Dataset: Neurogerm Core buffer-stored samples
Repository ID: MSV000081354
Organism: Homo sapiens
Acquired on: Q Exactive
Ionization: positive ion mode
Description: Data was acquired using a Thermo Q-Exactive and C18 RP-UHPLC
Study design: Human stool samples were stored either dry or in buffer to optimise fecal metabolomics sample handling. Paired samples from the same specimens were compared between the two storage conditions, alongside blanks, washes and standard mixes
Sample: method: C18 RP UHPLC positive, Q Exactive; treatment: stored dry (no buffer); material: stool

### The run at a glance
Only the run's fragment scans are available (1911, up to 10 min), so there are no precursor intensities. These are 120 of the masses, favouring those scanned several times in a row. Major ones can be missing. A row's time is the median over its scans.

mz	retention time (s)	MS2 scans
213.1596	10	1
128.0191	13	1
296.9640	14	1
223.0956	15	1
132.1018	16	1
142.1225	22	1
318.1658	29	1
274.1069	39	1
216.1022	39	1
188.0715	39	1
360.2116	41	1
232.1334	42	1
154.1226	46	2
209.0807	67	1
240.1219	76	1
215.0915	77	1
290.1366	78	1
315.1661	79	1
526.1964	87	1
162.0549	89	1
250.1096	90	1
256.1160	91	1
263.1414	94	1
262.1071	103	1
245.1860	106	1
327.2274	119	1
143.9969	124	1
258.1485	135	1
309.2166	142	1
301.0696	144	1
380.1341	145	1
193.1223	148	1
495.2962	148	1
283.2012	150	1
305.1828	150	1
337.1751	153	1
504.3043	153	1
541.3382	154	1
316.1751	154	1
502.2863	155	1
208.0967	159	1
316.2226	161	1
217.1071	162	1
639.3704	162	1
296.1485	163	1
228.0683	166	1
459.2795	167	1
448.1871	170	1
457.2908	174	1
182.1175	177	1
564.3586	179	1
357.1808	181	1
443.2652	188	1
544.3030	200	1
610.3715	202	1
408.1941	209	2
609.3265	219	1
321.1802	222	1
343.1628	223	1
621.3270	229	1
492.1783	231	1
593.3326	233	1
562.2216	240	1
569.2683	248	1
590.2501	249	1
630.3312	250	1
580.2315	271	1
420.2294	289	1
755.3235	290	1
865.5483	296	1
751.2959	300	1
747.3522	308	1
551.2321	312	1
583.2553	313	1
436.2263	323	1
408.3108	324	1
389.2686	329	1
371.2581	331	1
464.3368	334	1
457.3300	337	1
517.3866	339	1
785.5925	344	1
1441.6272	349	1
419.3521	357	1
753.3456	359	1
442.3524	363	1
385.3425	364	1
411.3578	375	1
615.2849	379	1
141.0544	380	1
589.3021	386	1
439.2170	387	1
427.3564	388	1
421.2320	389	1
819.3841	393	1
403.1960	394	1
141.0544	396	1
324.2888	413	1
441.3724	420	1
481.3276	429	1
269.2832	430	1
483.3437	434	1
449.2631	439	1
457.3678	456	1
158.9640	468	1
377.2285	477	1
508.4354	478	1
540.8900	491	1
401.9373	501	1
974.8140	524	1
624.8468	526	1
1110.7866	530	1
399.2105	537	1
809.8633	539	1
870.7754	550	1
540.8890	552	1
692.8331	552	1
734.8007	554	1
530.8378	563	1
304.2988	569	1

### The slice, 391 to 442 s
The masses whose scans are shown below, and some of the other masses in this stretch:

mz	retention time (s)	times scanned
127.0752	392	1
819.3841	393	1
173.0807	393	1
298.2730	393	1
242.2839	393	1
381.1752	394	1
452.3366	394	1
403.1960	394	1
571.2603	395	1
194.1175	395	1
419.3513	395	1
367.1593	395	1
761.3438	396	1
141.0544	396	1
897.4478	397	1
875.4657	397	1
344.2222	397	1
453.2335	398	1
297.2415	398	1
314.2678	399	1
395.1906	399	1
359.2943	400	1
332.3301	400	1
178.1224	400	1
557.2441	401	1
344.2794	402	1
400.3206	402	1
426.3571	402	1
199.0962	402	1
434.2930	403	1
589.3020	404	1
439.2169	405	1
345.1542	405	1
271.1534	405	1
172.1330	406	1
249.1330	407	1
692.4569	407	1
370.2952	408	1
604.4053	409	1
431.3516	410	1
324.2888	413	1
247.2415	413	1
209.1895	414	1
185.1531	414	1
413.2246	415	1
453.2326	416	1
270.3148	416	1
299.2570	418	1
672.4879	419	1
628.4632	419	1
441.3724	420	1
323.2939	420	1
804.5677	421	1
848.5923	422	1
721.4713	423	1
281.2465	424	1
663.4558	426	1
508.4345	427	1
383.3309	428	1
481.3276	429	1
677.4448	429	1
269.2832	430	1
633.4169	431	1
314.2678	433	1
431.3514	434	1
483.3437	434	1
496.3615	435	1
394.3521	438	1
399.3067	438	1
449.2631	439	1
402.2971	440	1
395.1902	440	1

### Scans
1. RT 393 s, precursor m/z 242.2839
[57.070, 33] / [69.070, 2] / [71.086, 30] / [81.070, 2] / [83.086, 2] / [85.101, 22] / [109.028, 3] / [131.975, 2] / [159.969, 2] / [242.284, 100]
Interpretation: The ion is C16H36N+. Confidence 1.00. Class: Organonitrogen compounds.
Peak formulas, by exact mass:
- 57.070: C4H9+
- 69.070: C5H9+
- 71.086: C5H11+
- 83.086: C6H11+
- 85.101: C6H13+
- 242.284: C16H36N+ precursor

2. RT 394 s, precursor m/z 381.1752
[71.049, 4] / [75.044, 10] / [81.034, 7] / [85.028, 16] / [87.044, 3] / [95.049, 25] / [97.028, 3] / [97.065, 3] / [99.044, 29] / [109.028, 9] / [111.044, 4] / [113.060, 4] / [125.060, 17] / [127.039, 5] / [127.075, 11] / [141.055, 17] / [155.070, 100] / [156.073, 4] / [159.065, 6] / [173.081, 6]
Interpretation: The ion is C16H29O10+. Confidence 0.98.
Peak formulas, by exact mass:
- 75.044: C3H7O2+
- 81.034: C5H5O+
- 85.028: C4H5O2+
- 95.049: C6H7O+
- 99.044: C5H7O2+
- 109.028: C6H5O2+
- 111.044: C6H7O2+
- 113.060: C6H9O2+
- 125.060: C7H9O2+
- 127.039: C6H7O3+
- 127.075: C7H11O2+
- 141.055: C7H9O3+
- 155.070: C8H11O3+
- 159.065: C7H11O4+
- 173.081: C8H13O4+

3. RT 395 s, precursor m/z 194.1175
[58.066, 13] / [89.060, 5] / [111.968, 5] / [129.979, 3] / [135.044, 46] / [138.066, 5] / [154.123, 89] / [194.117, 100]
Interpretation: The ion is C11H16NO2+. Confidence 1.00.
Peak formulas, by exact mass:
- 58.066: C3H8N+
- 135.044: C8H7O2+
- 194.117: C11H16NO2+ precursor

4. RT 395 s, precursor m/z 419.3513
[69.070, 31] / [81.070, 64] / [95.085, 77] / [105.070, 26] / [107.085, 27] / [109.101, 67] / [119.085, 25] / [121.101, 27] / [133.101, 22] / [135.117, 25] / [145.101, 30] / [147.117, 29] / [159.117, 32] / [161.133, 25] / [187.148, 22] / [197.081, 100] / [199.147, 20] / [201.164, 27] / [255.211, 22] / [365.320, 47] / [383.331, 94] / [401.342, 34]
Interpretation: The ion is C27H47O3+. Confidence 1.00. Class: Steroids and steroid derivatives.
Peak formulas, by exact mass:
- 69.070: C5H9+
- 81.070: C6H9+
- 95.085: C7H11+
- 105.070: C8H9+
- 107.085: C8H11+
- 109.101: C8H13+
- 119.085: C9H11+
- 121.101: C9H13+
- 133.101: C10H13+
- 135.117: C10H15+
- 145.101: C11H13+
- 147.117: C11H15+
- 159.117: C12H15+
- 161.133: C12H17+
- 187.148: C14H19+
- 199.147: C15H19+
- 201.164: C15H21+
- 365.320: C27H41+
- 383.331: C27H43O+
- 401.342: C27H45O2+

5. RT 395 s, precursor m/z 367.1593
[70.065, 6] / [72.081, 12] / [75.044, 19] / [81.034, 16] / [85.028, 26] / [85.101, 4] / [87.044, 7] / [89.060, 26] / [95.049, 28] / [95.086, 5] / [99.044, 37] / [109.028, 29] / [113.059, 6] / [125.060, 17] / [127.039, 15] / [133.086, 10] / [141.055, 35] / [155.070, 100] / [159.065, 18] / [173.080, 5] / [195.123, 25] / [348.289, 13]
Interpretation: Ion formula probably C15H27O10+. Confidence 0.88.
Peak formulas, by exact mass:
- 75.044: C3H7O2+
- 81.034: C5H5O+
- 85.028: C4H5O2+
- 85.101: C6H13+
- 87.044: C4H7O2+
- 89.060: C4H9O2+
- 95.049: C6H7O+
- 95.086: C7H11+
- 99.044: C5H7O2+
- 109.028: C6H5O2+
- 113.059: C6H9O2+
- 125.060: C7H9O2+
- 127.039: C6H7O3+
- 133.086: C6H13O3+
- 141.055: C7H9O3+
- 155.070: C8H11O3+
- 159.065: C7H11O4+
- 173.080: C8H13O4+
- 195.123: C8H19O5+

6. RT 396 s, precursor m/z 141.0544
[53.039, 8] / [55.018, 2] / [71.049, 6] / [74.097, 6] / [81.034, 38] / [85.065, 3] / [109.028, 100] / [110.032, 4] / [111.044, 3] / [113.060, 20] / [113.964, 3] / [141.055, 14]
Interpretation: The ion is C7H9O3+. Confidence 1.00.
Peak formulas, by exact mass:
- 53.039: C4H5+
- 71.049: C4H7O+
- 81.034: C5H5O+
- 109.028: C6H5O2+
- 113.060: C6H9O2+
- 141.055: C7H9O3+ precursor

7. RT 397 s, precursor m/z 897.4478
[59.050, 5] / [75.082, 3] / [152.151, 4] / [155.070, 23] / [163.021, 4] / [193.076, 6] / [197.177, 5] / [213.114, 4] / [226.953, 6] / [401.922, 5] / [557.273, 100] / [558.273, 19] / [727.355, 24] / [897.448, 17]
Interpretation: Tentatively CC(C)c1nc(CN(C)C(=O)NC(C(=O)NC(Cc2ccccc2)CC(O)C(Cc2ccccc2)NC(=O)C(NC(=O)N(C)Cc2csc(C(C)C)n2)C(C)C)C(C)C)cs1 (C46H66N8O5S2, [M+Na]+). Another ion of the same compound would help confirm this. Confidence 0.68.
Peak formulas, by exact mass:
- 59.050: C3H7O+
- 897.448: C46H66N8NaO5S2+ precursor

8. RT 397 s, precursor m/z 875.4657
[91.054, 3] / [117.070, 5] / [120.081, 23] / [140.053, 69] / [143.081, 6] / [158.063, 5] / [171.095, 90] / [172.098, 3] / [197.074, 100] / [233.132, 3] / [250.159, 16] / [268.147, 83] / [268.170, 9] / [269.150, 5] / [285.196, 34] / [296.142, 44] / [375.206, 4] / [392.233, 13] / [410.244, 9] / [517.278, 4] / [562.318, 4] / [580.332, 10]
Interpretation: Elutes with scan 7, and together they fit one molecule, C46H66N8O5S2, as [M+Na]+ there and [M+H]+ here. [M+H]+ of C46H66N8O5S2, probably CC(C)c1nc(CN(C)C(=O)NC(C(=O)NC(Cc2ccccc2)CC(O)C(Cc2ccccc2)NC(=O)C(NC(=O)N(C)Cc2csc(C(C)C)n2)C(C)C)C(C)C)cs1. Confidence 0.73.
Peak formulas, by exact mass:
- 117.070: C9H9+
- 120.081: C8H10N+
- 140.053: C7H10NS+ (*Cc1csc(C(C)C)n1)
- 143.081: C6H11N2O2+
- 158.063: C7H12NOS+
- 171.095: C8H15N2S+ (*N(C)Cc1csc(C(C)C)n1)
- 285.196: C18H25N2O+
Structure candidates for C46H66N8O5S2 [M+H]+, most likely first:
- 73% CC(C)c1nc(CN(C)C(=O)NC(C(=O)NC(Cc2ccccc2)CC(O)C(Cc2ccccc2)NC(=O)C(NC(=O)N(C)Cc2csc(C(C)C)n2)C(C)C)C(C)C)cs1
- 27% none of these

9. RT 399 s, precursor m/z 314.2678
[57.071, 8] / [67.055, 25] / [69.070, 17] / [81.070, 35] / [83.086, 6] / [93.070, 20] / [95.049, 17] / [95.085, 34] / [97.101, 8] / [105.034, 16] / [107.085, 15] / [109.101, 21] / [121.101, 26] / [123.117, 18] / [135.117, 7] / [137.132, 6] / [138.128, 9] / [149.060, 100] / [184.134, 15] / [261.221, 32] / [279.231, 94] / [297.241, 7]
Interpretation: C18H36NO3+; most likely C18H32O3 as [M+NH4]+. No structure assigned. Confidence 0.93.
Peak formulas, by exact mass:
- 57.071: C4H9+
- 67.055: C5H7+
- 69.070: C5H9+
- 81.070: C6H9+
- 83.086: C6H11+
- 93.070: C7H9+
- 95.049: C6H7O+
- 95.085: C7H11+
- 97.101: C7H13+
- 105.034: C7H5O+
- 107.085: C8H11+
- 109.101: C8H13+
- 121.101: C9H13+
- 123.117: C9H15+
- 135.117: C10H15+
- 137.132: C10H17+
- 184.134: C10H18NO2+
- 261.221: C18H29O+
- 279.231: C18H31O2+
- 297.241: C18H33O3+

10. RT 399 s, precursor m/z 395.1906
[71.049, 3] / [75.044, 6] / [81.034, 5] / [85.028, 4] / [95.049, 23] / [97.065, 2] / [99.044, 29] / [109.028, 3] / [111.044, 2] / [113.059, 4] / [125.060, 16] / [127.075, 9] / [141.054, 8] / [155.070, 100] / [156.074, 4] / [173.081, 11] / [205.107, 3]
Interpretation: C17H31O10+; most likely C17H30O10 as [M+H]+. No structure assigned. Confidence 0.80.
Peak formulas, by exact mass:
- 75.044: C3H7O2+
- 81.034: C5H5O+
- 95.049: C6H7O+
- 99.044: C5H7O2+
- 125.060: C7H9O2+
- 127.075: C7H11O2+
- 141.054: C7H9O3+
- 155.070: C8H11O3+
- 173.081: C8H13O4+
Structure candidates for C17H30O10 [M+H]+, most likely first:
- 10% COCC1OC(OC2C3COC(O3)C(OC)C2OC)C(OC)C(OC)C1O (in silico)
- 3% COCC1OC(OC2C3COC(O3)C(O)C2OC)C(OC)C(OC)C1OC (in silico)
- 3% COCC1OC(OC2C=C(OC)C(O)OC2CO)C(OC)C(OC)C1OC
- 3% COCC1OC(OC2C3COC(O3)C(OC)C2OC)C(O)C(OC)C1OC (in silico)
- 81% none of these

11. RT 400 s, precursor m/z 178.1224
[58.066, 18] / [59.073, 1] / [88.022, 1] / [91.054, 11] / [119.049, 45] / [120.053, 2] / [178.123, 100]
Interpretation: The ion is C11H16NO+. Confidence 1.00. Class: Benzene and substituted derivatives.
Peak formulas, by exact mass:
- 58.066: C3H8N+
- 91.054: C7H7+
- 119.049: C8H7O+
- 178.123: C11H16NO+ precursor
Structure candidates for C11H16NO [M]+, most likely first:
- 34% (3-formylphenyl)methyl-trimethylazanium, C[N+](C)(C)Cc1cccc(C=O)c1
- 27% (2-formylphenyl)methyl-trimethylazanium, C[N+](C)(C)Cc1ccccc1C=O
- 16% trimethyl(phenacyl)azanium, C[N+](C)(C)CC(=O)c1ccccc1
- 4% (4-formylphenyl)methyl-trimethylazanium, C[N+](C)(C)Cc1ccc(C=O)cc1
- 19% none of these

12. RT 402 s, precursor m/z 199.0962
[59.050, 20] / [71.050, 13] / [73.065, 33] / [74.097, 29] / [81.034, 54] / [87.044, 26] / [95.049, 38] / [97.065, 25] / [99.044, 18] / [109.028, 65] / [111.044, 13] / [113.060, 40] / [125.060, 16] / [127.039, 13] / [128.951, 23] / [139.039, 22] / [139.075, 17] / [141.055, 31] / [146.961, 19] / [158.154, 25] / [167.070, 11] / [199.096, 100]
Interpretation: Ion formula probably C10H15O4+. Confidence 0.85.
Peak formulas, by exact mass:
- 59.050: C3H7O+
- 71.050: C4H7O+
- 73.065: C4H9O+
- 81.034: C5H5O+
- 87.044: C4H7O2+
- 95.049: C6H7O+
- 97.065: C6H9O+
- 99.044: C5H7O2+
- 109.028: C6H5O2+
- 111.044: C6H7O2+
- 113.060: C6H9O2+
- 125.060: C7H9O2+
- 127.039: C6H7O3+
- 139.039: C7H7O3+
- 139.075: C8H11O2+
- 141.055: C7H9O3+
- 167.070: C9H11O3+
- 199.096: C10H15O4+ precursor

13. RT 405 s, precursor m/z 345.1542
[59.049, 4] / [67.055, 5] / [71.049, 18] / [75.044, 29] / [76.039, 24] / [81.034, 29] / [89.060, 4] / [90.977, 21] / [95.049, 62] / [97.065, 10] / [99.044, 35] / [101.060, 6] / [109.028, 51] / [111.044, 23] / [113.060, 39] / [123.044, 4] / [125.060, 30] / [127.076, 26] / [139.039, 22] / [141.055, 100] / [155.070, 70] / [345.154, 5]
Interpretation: The ion is C16H25O8+. Confidence 0.93.
Peak formulas, by exact mass:
- 59.049: C3H7O+
- 67.055: C5H7+
- 71.049: C4H7O+
- 75.044: C3H7O2+
- 81.034: C5H5O+
- 89.060: C4H9O2+
- 95.049: C6H7O+
- 97.065: C6H9O+
- 99.044: C5H7O2+
- 101.060: C5H9O2+
- 109.028: C6H5O2+
- 111.044: C6H7O2+
- 113.060: C6H9O2+
- 123.044: C7H7O2+
- 125.060: C7H9O2+
- 127.076: C7H11O2+
- 139.039: C7H7O3+
- 141.055: C7H9O3+
- 155.070: C8H11O3+
- 345.154: C16H25O8+ precursor

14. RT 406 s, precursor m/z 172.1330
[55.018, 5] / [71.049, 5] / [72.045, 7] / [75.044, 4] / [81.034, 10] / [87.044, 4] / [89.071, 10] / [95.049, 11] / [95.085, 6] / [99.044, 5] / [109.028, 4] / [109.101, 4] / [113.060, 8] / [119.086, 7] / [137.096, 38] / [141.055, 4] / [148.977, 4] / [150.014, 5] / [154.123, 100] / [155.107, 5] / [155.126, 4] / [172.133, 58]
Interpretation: Tentative: gabapentin (C9H17NO2, [M+H]+), NCC1(CC(=O)O)CCCCC1, or a close isomer. (Carboxylic acids and derivatives).
Peak formulas, by exact mass:
- 55.018: C3H3O+
- 95.085: C7H11+
- 109.101: C8H13+
- 119.086: C9H11+
- 137.096: C9H13O+
- 154.123: C9H16NO+
- 155.107: C9H15O2+
- 172.133: C9H18NO2+ precursor

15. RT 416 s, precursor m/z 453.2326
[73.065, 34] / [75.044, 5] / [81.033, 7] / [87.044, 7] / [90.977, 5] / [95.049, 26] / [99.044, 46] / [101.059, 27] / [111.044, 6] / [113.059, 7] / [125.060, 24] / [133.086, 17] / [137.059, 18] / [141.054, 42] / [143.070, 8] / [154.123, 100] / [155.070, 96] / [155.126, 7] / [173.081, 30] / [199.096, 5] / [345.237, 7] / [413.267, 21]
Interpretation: C20H37O11+; most likely C20H36O11 as [M+H]+. No structure assigned. Confidence 0.81.
Peak formulas, by exact mass:
- 73.065: C4H9O+
- 75.044: C3H7O2+
- 81.033: C5H5O+
- 87.044: C4H7O2+
- 95.049: C6H7O+
- 99.044: C5H7O2+
- 101.059: C5H9O2+
- 111.044: C6H7O2+
- 113.059: C6H9O2+
- 125.060: C7H9O2+
- 133.086: C6H13O3+
- 137.059: C8H9O2+
- 141.054: C7H9O3+
- 143.070: C7H11O3+
- 155.070: C8H11O3+
- 173.081: C8H13O4+
- 199.096: C10H15O4+

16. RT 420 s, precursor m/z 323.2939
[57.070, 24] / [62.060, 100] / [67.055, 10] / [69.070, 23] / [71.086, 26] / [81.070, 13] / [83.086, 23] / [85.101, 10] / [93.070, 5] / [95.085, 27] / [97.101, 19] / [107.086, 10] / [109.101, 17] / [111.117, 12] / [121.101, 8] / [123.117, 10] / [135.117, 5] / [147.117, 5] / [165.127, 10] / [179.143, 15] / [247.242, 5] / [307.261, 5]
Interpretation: The ion is C21H39O2+. Confidence 0.99.
Peak formulas, by exact mass:
- 57.070: C4H9+
- 67.055: C5H7+
- 69.070: C5H9+
- 71.086: C5H11+
- 81.070: C6H9+
- 83.086: C6H11+
- 85.101: C6H13+
- 93.070: C7H9+
- 95.085: C7H11+
- 97.101: C7H13+
- 107.086: C8H11+
- 109.101: C8H13+
- 111.117: C8H15+
- 121.101: C9H13+
- 123.117: C9H15+
- 135.117: C10H15+
- 147.117: C11H15+
- 165.127: C11H17O+
- 179.143: C12H19O+
- 247.242: C18H31+

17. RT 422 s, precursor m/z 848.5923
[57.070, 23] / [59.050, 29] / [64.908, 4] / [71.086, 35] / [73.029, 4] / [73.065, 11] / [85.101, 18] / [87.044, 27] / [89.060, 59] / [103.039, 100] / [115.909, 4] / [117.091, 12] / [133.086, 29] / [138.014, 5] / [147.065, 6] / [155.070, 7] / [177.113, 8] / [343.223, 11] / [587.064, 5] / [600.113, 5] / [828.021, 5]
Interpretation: C41H86NO16+; most likely C41H82O16 as [M+NH4]+. No structure assigned. Confidence 0.78. Class: Carboxylic acids and derivatives.
Peak formulas, by exact mass:
- 57.070: C4H9+
- 59.050: C3H7O+
- 71.086: C5H11+
- 73.029: C3H5O2+
- 73.065: C4H9O+
- 85.101: C6H13+
- 87.044: C4H7O2+
- 89.060: C4H9O2+
- 103.039: C4H7O3+
- 117.091: C6H13O2+
- 133.086: C6H13O3+
- 147.065: C6H11O4+
- 155.070: C8H11O3+
- 177.113: C8H17O4+
Structure candidates for C41H82O16 [M+NH4]+, most likely first:
- 9% CCCCCCCCCCCCCOCCOCCOCCOCCOCCOCCOCCOCCOCCOCCOCCOCCOCCOCC(=O)O (in silico)
- 3% CCCCCCCCCCCCCOC(=O)COCCOCCOCCOCCOCCOCCOCCOCCOCCOCCOCCOCCOCCO (in silico)
- 88% none of these

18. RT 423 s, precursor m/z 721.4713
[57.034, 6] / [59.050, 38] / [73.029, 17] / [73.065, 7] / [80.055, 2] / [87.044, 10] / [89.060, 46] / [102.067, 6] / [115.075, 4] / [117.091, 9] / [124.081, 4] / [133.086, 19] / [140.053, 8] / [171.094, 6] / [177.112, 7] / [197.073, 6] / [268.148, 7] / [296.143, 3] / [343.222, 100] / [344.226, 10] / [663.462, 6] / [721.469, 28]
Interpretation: C35H70NaO13+; most likely C35H70O13 as [M+Na]+. No structure assigned. Another ion of the same compound would help confirm this. Confidence 0.86.
Peak formulas, by exact mass:
- 57.034: C3H5O+
- 59.050: C3H7O+
- 73.029: C3H5O2+
- 73.065: C4H9O+
- 87.044: C4H7O2+
- 89.060: C4H9O2+
- 117.091: C6H13O2+
- 133.086: C6H13O3+
- 177.112: C8H17O4+
- 663.462: C33H68NaO11+
- 721.469: C35H70NaO13+ precursor

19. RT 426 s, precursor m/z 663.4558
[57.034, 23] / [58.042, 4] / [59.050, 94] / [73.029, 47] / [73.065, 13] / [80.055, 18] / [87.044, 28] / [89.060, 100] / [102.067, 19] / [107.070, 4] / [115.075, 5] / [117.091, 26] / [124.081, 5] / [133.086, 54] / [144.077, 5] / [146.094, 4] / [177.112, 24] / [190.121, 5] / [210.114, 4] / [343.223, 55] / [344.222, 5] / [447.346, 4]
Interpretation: Fragments with one fitting formula: 133.086 C6H13O3+, 117.091 C6H13O2+, 89.060 C4H9O2+, 87.044 C4H7O2+, 73.065 C4H9O+, 73.029 C3H5O2+, 59.050 C3H7O+, 57.034 C3H5O+. Formula: undetermined. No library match.

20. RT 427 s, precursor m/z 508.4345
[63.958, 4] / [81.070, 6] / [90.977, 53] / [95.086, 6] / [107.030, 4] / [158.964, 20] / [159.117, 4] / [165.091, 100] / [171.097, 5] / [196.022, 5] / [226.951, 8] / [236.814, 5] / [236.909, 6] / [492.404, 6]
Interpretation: Fragments with one fitting formula: 95.086 C7H11+, 81.070 C6H9+. Formula: undetermined. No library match.

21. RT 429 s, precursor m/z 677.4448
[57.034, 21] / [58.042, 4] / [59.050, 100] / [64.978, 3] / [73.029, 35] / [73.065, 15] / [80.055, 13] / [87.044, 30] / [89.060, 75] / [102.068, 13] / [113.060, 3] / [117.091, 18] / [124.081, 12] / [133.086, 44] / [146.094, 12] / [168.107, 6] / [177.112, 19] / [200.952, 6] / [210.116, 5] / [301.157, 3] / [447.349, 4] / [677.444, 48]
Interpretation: C33H66NaO12+; most likely C33H66O12 as [M+Na]+. No structure assigned. Another ion of the same compound would help confirm this. Confidence 0.71.
Peak formulas, by exact mass:
- 57.034: C3H5O+
- 59.050: C3H7O+
- 73.029: C3H5O2+
- 73.065: C4H9O+
- 87.044: C4H7O2+
- 89.060: C4H9O2+
- 117.091: C6H13O2+
- 133.086: C6H13O3+
- 177.112: C8H17O4+
- 677.444: C33H66NaO12+ precursor

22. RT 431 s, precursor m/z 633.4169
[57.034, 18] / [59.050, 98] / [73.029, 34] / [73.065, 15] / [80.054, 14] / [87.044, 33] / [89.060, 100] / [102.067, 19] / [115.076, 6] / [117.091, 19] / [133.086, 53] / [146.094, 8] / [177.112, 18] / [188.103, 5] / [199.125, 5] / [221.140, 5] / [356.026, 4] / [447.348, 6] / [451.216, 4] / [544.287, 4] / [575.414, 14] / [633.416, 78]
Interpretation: C31H62NaO11+; most likely C31H62O11 as [M+Na]+. No structure assigned. Confidence 0.86. Class: Carboxylic acids and derivatives. Another ion of the same compound would help confirm this.
Peak formulas, by exact mass:
- 57.034: C3H5O+
- 59.050: C3H7O+
- 73.029: C3H5O2+
- 73.065: C4H9O+
- 87.044: C4H7O2+
- 89.060: C4H9O2+
- 115.076: C6H11O2+
- 117.091: C6H13O2+
- 133.086: C6H13O3+
- 177.112: C8H17O4+
- 447.348: C28H47O4+
- 451.216: C18H36NaO11+
- 633.416: C31H62NaO11+ precursor

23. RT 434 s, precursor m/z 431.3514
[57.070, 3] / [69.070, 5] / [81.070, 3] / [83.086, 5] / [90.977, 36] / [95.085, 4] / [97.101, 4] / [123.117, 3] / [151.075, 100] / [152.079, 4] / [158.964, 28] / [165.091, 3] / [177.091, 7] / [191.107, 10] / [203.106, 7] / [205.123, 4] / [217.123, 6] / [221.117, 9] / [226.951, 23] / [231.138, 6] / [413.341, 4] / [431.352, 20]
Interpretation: C28H47O3+; most likely C28H46O3 as [M+H]+. No structure assigned. Confidence 0.75. Class: Prenol lipids.
Peak formulas, by exact mass:
- 69.070: C5H9+
- 83.086: C6H11+
- 95.085: C7H11+
- 151.075: C9H11O2+
- 177.091: C11H13O2+
- 191.107: C12H15O2+
- 203.106: C13H15O2+
- 205.123: C13H17O2+
- 217.123: C14H17O2+
- 221.117: C13H17O3+
- 231.138: C15H19O2+
- 431.352: C28H47O3+ precursor

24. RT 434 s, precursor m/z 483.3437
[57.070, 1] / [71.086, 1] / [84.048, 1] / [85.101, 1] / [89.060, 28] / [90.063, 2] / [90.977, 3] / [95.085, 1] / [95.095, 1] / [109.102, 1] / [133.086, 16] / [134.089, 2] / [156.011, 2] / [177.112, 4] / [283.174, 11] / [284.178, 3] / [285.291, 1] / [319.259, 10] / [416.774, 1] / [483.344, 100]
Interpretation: Ion formula probably C29H48NaO4+. This spectrum alone may not be enough to confirm it. Confidence 0.62.
Peak formulas, by exact mass:
- 71.086: C5H11+
- 95.085: C7H11+
- 319.259: C19H36NaO2+
- 483.344: C29H48NaO4+ precursor

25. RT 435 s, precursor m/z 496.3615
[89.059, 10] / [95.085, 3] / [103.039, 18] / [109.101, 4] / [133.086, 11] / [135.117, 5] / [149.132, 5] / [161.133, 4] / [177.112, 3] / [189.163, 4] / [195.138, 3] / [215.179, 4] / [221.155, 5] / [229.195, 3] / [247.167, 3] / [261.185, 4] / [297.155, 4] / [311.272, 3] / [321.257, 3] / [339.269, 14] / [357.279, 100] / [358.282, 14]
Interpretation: Fragments with one fitting formula: 103.039 C4H7O3+, 89.059 C4H9O2+. Formula: undetermined. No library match.

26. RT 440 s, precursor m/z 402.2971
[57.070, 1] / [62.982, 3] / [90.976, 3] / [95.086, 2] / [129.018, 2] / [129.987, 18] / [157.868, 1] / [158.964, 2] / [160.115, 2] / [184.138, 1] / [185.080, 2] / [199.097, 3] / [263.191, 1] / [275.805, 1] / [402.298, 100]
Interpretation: Fragments with one fitting formula: 95.086 C7H11+, 57.070 C4H9+. Formula: undetermined. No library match.

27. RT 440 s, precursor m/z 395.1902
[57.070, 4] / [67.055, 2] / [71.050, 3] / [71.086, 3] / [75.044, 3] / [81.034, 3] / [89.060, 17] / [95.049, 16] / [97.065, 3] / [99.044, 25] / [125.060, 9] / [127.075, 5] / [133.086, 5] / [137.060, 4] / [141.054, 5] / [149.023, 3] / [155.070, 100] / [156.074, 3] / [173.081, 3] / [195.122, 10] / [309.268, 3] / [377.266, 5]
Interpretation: Tentative formulas, best first: C17H31O10+ 0.81. If right, neutral C17H30O10, [M+H]+. If C17H31O10+: assigned product ions: 195.122 C8H19O5+, 155.070 C8H11O3+, 141.054 C7H9O3+, 133.086 C6H13O3+, 127.075 C7H11O2+, 125.060 C7H9O2+, 99.044 C5H7O2+, 95.049 C6H7O+, 89.060 C4H9O2+. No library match.

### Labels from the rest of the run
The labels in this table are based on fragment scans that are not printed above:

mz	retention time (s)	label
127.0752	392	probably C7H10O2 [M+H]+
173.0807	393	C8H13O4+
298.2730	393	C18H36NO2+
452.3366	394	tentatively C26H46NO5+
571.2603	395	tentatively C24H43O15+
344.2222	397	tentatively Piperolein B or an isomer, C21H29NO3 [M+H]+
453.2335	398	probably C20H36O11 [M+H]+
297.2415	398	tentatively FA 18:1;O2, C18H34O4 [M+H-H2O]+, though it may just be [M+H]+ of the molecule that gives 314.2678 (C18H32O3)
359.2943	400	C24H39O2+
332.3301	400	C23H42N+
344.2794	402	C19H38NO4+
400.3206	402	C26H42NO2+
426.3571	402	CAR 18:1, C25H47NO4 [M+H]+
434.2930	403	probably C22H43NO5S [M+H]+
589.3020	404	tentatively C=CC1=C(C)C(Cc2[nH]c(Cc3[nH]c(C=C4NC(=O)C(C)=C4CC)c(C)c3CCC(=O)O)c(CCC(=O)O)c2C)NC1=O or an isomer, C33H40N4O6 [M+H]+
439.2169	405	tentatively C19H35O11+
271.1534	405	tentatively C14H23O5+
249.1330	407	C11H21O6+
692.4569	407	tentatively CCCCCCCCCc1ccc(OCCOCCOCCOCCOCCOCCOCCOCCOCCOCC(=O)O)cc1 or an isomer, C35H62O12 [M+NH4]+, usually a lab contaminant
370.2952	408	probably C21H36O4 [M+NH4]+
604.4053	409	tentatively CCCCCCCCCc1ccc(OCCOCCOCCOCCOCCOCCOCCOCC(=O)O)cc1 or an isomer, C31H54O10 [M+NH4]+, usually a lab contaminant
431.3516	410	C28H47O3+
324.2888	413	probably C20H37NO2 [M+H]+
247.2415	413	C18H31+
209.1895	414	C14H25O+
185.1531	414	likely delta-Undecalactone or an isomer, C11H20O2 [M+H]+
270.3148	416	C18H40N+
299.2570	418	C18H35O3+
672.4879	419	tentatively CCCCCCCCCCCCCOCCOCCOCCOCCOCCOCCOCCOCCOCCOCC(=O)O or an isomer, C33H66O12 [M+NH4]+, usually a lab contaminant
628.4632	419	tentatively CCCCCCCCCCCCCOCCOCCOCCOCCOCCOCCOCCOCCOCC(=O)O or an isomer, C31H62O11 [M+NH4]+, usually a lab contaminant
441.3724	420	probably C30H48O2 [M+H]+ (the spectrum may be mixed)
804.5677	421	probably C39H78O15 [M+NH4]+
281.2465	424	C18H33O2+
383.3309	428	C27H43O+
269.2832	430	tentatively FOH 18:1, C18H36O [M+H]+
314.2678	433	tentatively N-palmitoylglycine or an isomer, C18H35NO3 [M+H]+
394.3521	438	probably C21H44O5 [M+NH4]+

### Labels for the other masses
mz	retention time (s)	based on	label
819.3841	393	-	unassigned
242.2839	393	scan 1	C16H36N+
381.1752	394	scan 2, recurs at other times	C16H29O10+ (perhaps background, or a peak's tail)
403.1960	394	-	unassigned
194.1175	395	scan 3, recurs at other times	C11H16NO2+ (perhaps background, or a peak's tail)
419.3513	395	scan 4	C27H47O3+
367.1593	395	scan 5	tentatively C15H27O10+
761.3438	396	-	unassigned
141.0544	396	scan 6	C7H9O3+
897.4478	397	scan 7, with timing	probably [M+Na]+ of the molecule that gives 875.4657 (C46H66N8O5S2)
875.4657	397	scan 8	likely CC(C)c1nc(CN(C)C(=O)NC(C(=O)NC(Cc2ccccc2)CC(O)C(Cc2ccccc2)NC(=O)C(NC(=O)N(C)Cc2csc(C(C)C)n2)C(C)C)C(C)C)cs1, C46H66N8O5S2 [M+H]+
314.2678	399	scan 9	probably C18H32O3 [M+NH4]+
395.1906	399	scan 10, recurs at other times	probably C17H30O10 [M+H]+ (perhaps background, or a peak's tail)
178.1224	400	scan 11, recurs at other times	C11H16NO+ (perhaps background, or a peak's tail)
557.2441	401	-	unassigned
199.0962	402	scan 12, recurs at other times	tentatively C10H15O4+ (perhaps background, or a peak's tail)
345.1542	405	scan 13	C16H25O8+
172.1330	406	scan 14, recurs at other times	tentatively gabapentin or an isomer, C9H17NO2 [M+H]+ (perhaps background, or a peak's tail)
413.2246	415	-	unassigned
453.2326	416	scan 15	probably C20H36O11 [M+H]+
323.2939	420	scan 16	C21H39O2+
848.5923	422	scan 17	probably C41H82O16 [M+NH4]+
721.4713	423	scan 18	probably C35H70O13 [M+Na]+
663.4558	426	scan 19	unassigned
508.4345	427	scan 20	unassigned
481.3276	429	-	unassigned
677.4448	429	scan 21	probably C33H66O12 [M+Na]+
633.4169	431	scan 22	probably C31H62O11 [M+Na]+
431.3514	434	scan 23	probably C28H46O3 [M+H]+
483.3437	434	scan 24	tentatively C29H48NaO4+
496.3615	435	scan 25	unassigned
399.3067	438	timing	probably [M+Na]+ of the molecule that gives 394.3521 (C21H44O5)
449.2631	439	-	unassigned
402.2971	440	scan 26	unassigned
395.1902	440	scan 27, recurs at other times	unassigned (perhaps background, or a peak's tail)

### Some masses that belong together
- At 397 s, 2 masses probably come from one molecule, likely CC(C)c1nc(CN(C)C(=O)NC(C(=O)NC(Cc2ccccc2)CC(O)C(Cc2ccccc2)NC(=O)C(NC(=O)N(C)Cc2csc(C(C)C)n2)C(C)C)C(C)C)cs1 (C46H66N8O5S2): 875.4657 [M+H]+ and 897.4478 [M+Na]+.
- At 438 s, 2 masses probably come from one molecule, C21H44O5: 394.3521 [M+NH4]+ and 399.3067 [M+Na]+.